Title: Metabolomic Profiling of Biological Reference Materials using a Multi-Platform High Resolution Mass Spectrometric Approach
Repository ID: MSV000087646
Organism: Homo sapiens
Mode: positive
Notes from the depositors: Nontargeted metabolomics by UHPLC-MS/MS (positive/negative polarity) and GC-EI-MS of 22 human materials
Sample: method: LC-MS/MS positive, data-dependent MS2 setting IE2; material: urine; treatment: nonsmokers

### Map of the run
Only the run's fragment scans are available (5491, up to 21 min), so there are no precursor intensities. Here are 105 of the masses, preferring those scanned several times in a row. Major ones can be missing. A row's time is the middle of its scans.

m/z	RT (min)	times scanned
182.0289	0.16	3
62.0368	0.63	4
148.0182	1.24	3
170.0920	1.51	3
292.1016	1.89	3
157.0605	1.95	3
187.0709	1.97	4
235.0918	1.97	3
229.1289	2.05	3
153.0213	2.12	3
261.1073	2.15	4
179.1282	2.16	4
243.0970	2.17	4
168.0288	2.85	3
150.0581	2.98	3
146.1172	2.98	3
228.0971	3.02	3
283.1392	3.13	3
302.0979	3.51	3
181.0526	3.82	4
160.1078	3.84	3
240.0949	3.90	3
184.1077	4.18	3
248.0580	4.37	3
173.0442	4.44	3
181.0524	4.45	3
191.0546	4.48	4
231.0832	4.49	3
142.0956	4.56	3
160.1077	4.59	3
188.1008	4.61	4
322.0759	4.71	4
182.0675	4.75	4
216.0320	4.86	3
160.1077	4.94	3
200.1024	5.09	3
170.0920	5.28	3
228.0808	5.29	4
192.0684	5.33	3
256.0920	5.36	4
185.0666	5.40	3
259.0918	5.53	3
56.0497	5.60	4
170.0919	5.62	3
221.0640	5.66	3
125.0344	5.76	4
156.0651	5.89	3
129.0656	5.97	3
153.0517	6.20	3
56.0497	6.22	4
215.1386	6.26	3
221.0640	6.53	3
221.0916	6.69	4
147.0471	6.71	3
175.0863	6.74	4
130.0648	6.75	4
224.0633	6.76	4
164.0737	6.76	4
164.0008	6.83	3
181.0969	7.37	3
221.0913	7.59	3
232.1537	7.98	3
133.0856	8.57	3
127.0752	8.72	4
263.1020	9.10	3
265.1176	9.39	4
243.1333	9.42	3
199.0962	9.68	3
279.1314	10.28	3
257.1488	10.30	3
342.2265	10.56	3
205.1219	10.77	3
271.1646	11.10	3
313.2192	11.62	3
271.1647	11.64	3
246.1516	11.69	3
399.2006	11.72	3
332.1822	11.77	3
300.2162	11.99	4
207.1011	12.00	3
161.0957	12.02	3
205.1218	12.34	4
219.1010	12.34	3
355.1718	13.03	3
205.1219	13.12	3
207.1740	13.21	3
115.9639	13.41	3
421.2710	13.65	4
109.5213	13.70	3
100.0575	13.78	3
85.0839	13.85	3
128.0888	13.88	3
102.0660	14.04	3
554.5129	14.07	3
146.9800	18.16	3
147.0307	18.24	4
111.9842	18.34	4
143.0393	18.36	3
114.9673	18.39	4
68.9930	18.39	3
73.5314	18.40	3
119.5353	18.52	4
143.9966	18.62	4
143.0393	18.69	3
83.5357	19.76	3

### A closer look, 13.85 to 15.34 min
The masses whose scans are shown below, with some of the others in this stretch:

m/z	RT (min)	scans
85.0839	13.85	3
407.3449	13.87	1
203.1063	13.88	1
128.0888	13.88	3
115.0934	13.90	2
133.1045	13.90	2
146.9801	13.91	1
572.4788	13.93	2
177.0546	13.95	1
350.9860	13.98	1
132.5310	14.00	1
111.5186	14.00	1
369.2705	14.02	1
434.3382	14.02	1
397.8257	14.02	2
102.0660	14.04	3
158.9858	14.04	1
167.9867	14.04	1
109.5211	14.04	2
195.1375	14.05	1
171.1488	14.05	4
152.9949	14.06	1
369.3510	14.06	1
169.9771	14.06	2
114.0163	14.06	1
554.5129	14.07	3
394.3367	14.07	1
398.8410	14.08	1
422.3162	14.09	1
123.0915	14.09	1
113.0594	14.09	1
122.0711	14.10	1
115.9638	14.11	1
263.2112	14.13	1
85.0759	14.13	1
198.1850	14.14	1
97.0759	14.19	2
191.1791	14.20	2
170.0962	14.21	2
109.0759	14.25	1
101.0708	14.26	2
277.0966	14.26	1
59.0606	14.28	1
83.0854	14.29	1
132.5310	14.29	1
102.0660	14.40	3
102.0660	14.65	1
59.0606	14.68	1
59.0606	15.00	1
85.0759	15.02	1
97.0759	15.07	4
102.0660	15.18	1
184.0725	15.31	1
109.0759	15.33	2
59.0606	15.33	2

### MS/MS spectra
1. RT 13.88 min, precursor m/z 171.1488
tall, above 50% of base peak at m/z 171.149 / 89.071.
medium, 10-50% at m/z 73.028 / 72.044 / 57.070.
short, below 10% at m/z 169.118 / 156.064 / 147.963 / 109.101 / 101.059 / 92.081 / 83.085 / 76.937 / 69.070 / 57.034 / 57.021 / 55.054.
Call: Tentatively 3-Cyclohexyl-1,1-dimethylurea, CN(C)C(=O)NC1CCCCC1 (C9H18N2O, [M+H]+).
Possible structures for C9H18N2O [M+H]+ (probability): 3-Cyclohexyl-1,1-dimethylurea, CN(C)C(=O)NC1CCCCC1: 51%; not listed: 49%
Assigned peaks: 171.149 = C9H19N2O+ precursor; 89.071 = C3H9N2O+ loss of C6H10; 83.085 = C6H11+ loss of C3H8N2O; 72.044 = C3H6NO+ loss of C6H13N; 69.070 = C5H9+; 57.070 = C4H9+; 55.054 = C4H7+

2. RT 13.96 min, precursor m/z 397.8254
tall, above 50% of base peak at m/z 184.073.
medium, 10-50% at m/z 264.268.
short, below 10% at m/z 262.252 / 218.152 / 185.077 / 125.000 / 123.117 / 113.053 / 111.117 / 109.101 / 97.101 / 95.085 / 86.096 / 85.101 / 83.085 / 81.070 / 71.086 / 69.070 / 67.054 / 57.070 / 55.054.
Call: Fragments with one fitting formula: 71.086 C5H11+, 57.070 C4H9+.

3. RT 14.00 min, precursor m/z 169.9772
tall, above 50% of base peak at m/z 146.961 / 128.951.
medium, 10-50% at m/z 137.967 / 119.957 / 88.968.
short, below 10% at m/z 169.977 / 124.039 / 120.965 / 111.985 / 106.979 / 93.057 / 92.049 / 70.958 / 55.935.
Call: Reads as inorganic or metal-containing ion.

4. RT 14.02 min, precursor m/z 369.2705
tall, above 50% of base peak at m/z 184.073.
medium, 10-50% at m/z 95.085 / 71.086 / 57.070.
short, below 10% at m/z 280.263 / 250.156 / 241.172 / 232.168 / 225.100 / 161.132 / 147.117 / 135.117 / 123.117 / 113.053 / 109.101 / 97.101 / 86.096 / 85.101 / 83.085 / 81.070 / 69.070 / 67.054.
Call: Fragments with one fitting formula: 161.132 C12H17+, 147.117 C11H15+, 109.101 C8H13+, 95.085 C7H11+, 85.101 C6H13+, 83.085 C6H11+, 81.070 C6H9+, 71.086 C5H11+, 57.070 C4H9+.

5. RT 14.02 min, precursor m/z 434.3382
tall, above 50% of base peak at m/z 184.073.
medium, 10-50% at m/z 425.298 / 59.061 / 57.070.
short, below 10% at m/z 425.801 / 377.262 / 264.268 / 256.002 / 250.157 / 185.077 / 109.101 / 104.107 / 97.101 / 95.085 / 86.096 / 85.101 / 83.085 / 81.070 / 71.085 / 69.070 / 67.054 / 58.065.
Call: Fragments with one fitting formula: 95.085 C7H11+, 86.096 C5H12N+, 85.101 C6H13+, 71.085 C5H11+, 59.061 C2H7N2+, 57.070 C4H9+. Formula candidates: C23H49NO4P+, score 0.10.

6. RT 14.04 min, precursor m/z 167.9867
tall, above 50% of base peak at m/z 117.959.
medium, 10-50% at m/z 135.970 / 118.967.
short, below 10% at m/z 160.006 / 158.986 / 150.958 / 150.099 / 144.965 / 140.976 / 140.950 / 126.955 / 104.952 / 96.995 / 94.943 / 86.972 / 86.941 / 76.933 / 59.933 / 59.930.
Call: Reads as inorganic or metal-containing ion.

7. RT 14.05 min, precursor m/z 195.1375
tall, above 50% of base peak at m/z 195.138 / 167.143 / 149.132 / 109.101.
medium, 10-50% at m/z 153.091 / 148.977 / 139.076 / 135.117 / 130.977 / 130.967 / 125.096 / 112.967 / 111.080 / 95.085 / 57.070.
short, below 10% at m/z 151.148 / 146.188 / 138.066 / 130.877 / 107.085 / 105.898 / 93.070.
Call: The ion is C12H19O2+.
Assigned peaks: 195.138 = C12H19O2+ precursor; 167.143 = C11H19O+ loss of CO; 153.091 = C9H13O2+ loss of C3H6; 151.148 = C11H19+ loss of CO2; 149.132 = C11H17+ loss of CH2O2; 139.076 = C8H11O2+ loss of C4H8; 135.117 = C10H15+ loss of C2H4O2; 125.096 = C8H13O+ loss of C4H6O; 111.080 = C7H11O+ loss of C5H8O; 109.101 = C8H13+ loss of C4H6O2; 107.085 = C8H11+ loss of C4H8O2; 95.085 = C7H11+; 93.070 = C7H9+; 57.070 = C4H9+

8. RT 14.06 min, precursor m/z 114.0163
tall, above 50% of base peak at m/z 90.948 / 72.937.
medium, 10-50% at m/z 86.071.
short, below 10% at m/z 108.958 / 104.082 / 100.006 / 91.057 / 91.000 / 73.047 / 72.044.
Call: Unknown.

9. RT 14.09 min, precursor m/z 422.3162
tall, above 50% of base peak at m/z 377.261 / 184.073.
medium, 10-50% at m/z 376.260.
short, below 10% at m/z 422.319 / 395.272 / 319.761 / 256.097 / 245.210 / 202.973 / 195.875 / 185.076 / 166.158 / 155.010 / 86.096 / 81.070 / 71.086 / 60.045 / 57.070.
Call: Fragments with one fitting formula: 86.096 C5H12N+, 57.070 C4H9+.

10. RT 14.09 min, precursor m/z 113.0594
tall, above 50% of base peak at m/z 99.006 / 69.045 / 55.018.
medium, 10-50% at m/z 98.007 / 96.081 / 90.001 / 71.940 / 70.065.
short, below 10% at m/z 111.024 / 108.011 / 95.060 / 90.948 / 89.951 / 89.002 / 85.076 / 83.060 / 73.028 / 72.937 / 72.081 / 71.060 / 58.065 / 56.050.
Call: Fragments with one fitting formula: 83.060 C4H7N2+, 73.028 C3H5O2+, 71.060 C3H7N2+, 69.045 C3H5N2+, 56.050 C3H6N+, 55.018 C3H3O+.

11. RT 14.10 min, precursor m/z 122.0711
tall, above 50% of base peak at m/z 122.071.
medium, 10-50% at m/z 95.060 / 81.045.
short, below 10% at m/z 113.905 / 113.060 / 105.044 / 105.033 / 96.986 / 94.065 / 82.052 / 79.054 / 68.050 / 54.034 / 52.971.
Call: The ion is C6H8N3+.
Assigned peaks: 122.071 = C6H8N3+ precursor; 105.044 = C6H5N2+ loss of NH3; 95.060 = C5H7N2+ loss of HCN; 81.045 = C4H5N2+ loss of C2H3N; 68.050 = C4H6N+ loss of C2H2N2; 54.034 = C3H4N+ loss of C3H4N2

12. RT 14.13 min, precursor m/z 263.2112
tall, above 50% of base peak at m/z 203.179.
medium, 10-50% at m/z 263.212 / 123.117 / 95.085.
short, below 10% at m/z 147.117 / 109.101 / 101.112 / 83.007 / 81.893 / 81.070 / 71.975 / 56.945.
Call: Tentative composition C16H27N2O+.
Assigned peaks: 263.212 = C16H27N2O+ precursor; 203.179 = C15H23+ loss of CH4N2O; 147.117 = C11H15+; 123.117 = C9H15+; 109.101 = C8H13+; 95.085 = C7H11+; 81.070 = C6H9+

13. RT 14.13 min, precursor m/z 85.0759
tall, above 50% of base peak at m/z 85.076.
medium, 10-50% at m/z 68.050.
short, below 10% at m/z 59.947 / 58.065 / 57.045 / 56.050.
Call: The ion is C4H9N2+.
Possible structures for C4H8N2 [M+H]+ (probability): 4-aminobutanenitrile, N#CCCCN: 11%; 2-methylpropane-1,3-diimine, CC(C=N)C=N: 4%; not listed: 85%
Assigned peaks: 85.076 = C4H9N2+ precursor; 68.050 = C4H6N+ loss of NH3; 58.065 = C3H8N+ loss of HCN; 57.045 = C2H5N2+ loss of C2H4; 56.050 = C3H6N+ loss of CH3N

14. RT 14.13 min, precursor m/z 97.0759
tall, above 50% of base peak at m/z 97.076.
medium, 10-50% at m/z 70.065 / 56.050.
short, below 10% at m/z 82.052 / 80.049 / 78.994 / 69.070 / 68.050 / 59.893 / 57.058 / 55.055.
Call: The ion is C5H9N2+.
Assigned peaks: 97.076 = C5H9N2+ precursor; 80.049 = C5H6N+ loss of NH3; 70.065 = C4H8N+ loss of HCN; 68.050 = C4H6N+ loss of CH3N; 56.050 = C3H6N+ loss of C2H3N; 55.055 = C4H7+ loss of CH2N2

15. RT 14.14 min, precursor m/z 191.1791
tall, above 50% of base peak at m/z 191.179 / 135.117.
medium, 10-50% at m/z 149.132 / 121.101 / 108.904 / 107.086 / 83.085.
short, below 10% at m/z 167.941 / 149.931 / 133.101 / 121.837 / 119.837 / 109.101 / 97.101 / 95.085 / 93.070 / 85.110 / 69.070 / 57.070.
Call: The ion is C14H23+.
Assigned peaks: 191.179 = C14H23+ precursor; 149.132 = C11H17+ loss of C3H6; 135.117 = C10H15+ loss of C4H8; 121.101 = C9H13+ loss of C5H10; 109.101 = C8H13+ loss of C6H10; 107.086 = C8H11+ loss of C6H12; 95.085 = C7H11+ loss of C7H12; 83.085 = C6H11+; 69.070 = C5H9+

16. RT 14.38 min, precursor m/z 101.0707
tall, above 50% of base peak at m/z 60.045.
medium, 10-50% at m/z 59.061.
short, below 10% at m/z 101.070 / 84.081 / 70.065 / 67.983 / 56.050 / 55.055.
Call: The ion is C4H9N2O+.
Assigned peaks: 101.070 = C4H9N2O+ precursor; 60.045 = C2H6NO+ loss of C2H3N; 59.061 = C2H7N2+ loss of C2H2O; 56.050 = C3H6N+ loss of CH3NO

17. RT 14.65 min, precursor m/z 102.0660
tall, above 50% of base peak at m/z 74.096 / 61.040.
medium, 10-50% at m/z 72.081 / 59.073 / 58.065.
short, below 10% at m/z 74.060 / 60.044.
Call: The ion is C3H8N3O+.

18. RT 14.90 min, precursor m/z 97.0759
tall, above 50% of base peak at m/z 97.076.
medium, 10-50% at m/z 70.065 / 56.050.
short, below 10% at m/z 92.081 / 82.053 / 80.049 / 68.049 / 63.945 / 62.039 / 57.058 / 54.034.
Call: The ion is C5H9N2+.
Assigned peaks: 97.076 = C5H9N2+ precursor; 80.049 = C5H6N+ loss of NH3; 70.065 = C4H8N+ loss of HCN; 68.049 = C4H6N+ loss of CH3N; 56.050 = C3H6N+ loss of C2H3N; 54.034 = C3H4N+ loss of C2H5N

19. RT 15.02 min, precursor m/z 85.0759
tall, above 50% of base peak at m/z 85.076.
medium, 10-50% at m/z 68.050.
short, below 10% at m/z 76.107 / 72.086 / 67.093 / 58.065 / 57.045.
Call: The ion is C4H9N2+.
Possible structures for C4H8N2 [M+H]+ (probability): 4-aminobutanenitrile, N#CCCCN: 21%; 3,4-dihydro-2H-pyrrol-5-amine, NC1=NCCC1: 4%; not listed: 75%
Assigned peaks: 85.076 = C4H9N2+ precursor; 68.050 = C4H6N+ loss of NH3; 58.065 = C3H8N+ loss of HCN; 57.045 = C2H5N2+ loss of C2H4

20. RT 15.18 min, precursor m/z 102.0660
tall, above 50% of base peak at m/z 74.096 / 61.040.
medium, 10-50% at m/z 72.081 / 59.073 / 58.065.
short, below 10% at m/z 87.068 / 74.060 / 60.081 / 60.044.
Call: The ion is C3H8N3O+.

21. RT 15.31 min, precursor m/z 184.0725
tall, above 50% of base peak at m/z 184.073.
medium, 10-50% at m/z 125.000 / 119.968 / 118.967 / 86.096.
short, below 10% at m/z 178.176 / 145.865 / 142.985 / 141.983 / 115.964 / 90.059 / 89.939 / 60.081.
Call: Tentatively Phosphocholine, C[N+](C)(C)CCOP(=O)([O-])O (C5H15NO4P, [M]+). Class: Organonitrogen compounds.
Possible structures for C5H14NO4P [M]+ (probability): Phosphocholine, C[N+](C)(C)CCOP(=O)([O-])O: 54%; not listed: 46%
Assigned peaks: 184.073 = C5H15NO4P+ precursor; 125.000 = C2H6O4P+ loss of C3H9N; 86.096 = C5H12N+ loss of H3PO4; 60.081 = C3H10N+

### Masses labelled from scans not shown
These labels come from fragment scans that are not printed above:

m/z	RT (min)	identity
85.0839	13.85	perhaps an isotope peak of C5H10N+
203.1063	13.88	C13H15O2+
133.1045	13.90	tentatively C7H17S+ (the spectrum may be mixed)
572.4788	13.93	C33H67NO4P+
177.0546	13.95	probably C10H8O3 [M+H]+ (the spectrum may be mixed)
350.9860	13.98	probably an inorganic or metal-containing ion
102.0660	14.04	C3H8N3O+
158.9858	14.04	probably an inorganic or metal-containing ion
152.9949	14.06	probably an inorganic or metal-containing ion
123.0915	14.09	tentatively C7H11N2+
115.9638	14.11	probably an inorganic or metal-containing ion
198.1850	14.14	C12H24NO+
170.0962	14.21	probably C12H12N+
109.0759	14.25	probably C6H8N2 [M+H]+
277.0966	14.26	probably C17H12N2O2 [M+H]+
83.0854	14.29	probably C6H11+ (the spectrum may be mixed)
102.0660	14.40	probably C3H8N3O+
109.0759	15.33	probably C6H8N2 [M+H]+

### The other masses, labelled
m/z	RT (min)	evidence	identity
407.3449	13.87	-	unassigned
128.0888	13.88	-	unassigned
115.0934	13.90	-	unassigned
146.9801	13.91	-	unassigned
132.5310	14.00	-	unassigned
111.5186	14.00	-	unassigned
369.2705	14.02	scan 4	unassigned
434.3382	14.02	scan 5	unassigned
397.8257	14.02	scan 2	unassigned
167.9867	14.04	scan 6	probably an inorganic or metal-containing ion
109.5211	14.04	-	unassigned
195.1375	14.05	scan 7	C12H19O2+
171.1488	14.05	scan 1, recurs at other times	tentatively 3-Cyclohexyl-1,1-dimethylurea, C9H18N2O [M+H]+ (perhaps background, or a peak's tail)
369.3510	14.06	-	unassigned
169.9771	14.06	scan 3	probably an inorganic or metal-containing ion
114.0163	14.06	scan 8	unassigned
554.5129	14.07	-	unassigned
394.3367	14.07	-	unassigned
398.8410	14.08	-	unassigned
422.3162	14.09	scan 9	unassigned
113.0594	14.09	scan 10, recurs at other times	unassigned (perhaps background, or a peak's tail)
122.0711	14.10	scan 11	C6H8N3+
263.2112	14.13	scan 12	tentatively C16H27N2O+
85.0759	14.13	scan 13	C4H9N2+
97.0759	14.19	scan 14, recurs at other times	C5H9N2+ (perhaps background, or a peak's tail)
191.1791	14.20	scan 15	C14H23+
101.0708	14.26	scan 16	C4H9N2O+
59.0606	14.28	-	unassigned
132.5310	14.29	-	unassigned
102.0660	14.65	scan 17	probably C3H8N3O+
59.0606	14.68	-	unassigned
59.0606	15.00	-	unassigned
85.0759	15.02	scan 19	C4H9N2+
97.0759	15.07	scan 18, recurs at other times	C5H9N2+ (perhaps background, or a peak's tail)
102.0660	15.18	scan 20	probably C3H8N3O+
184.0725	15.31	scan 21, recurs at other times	tentatively Phosphocholine, C5H15NO4P [M]+ (perhaps background, or a peak's tail)
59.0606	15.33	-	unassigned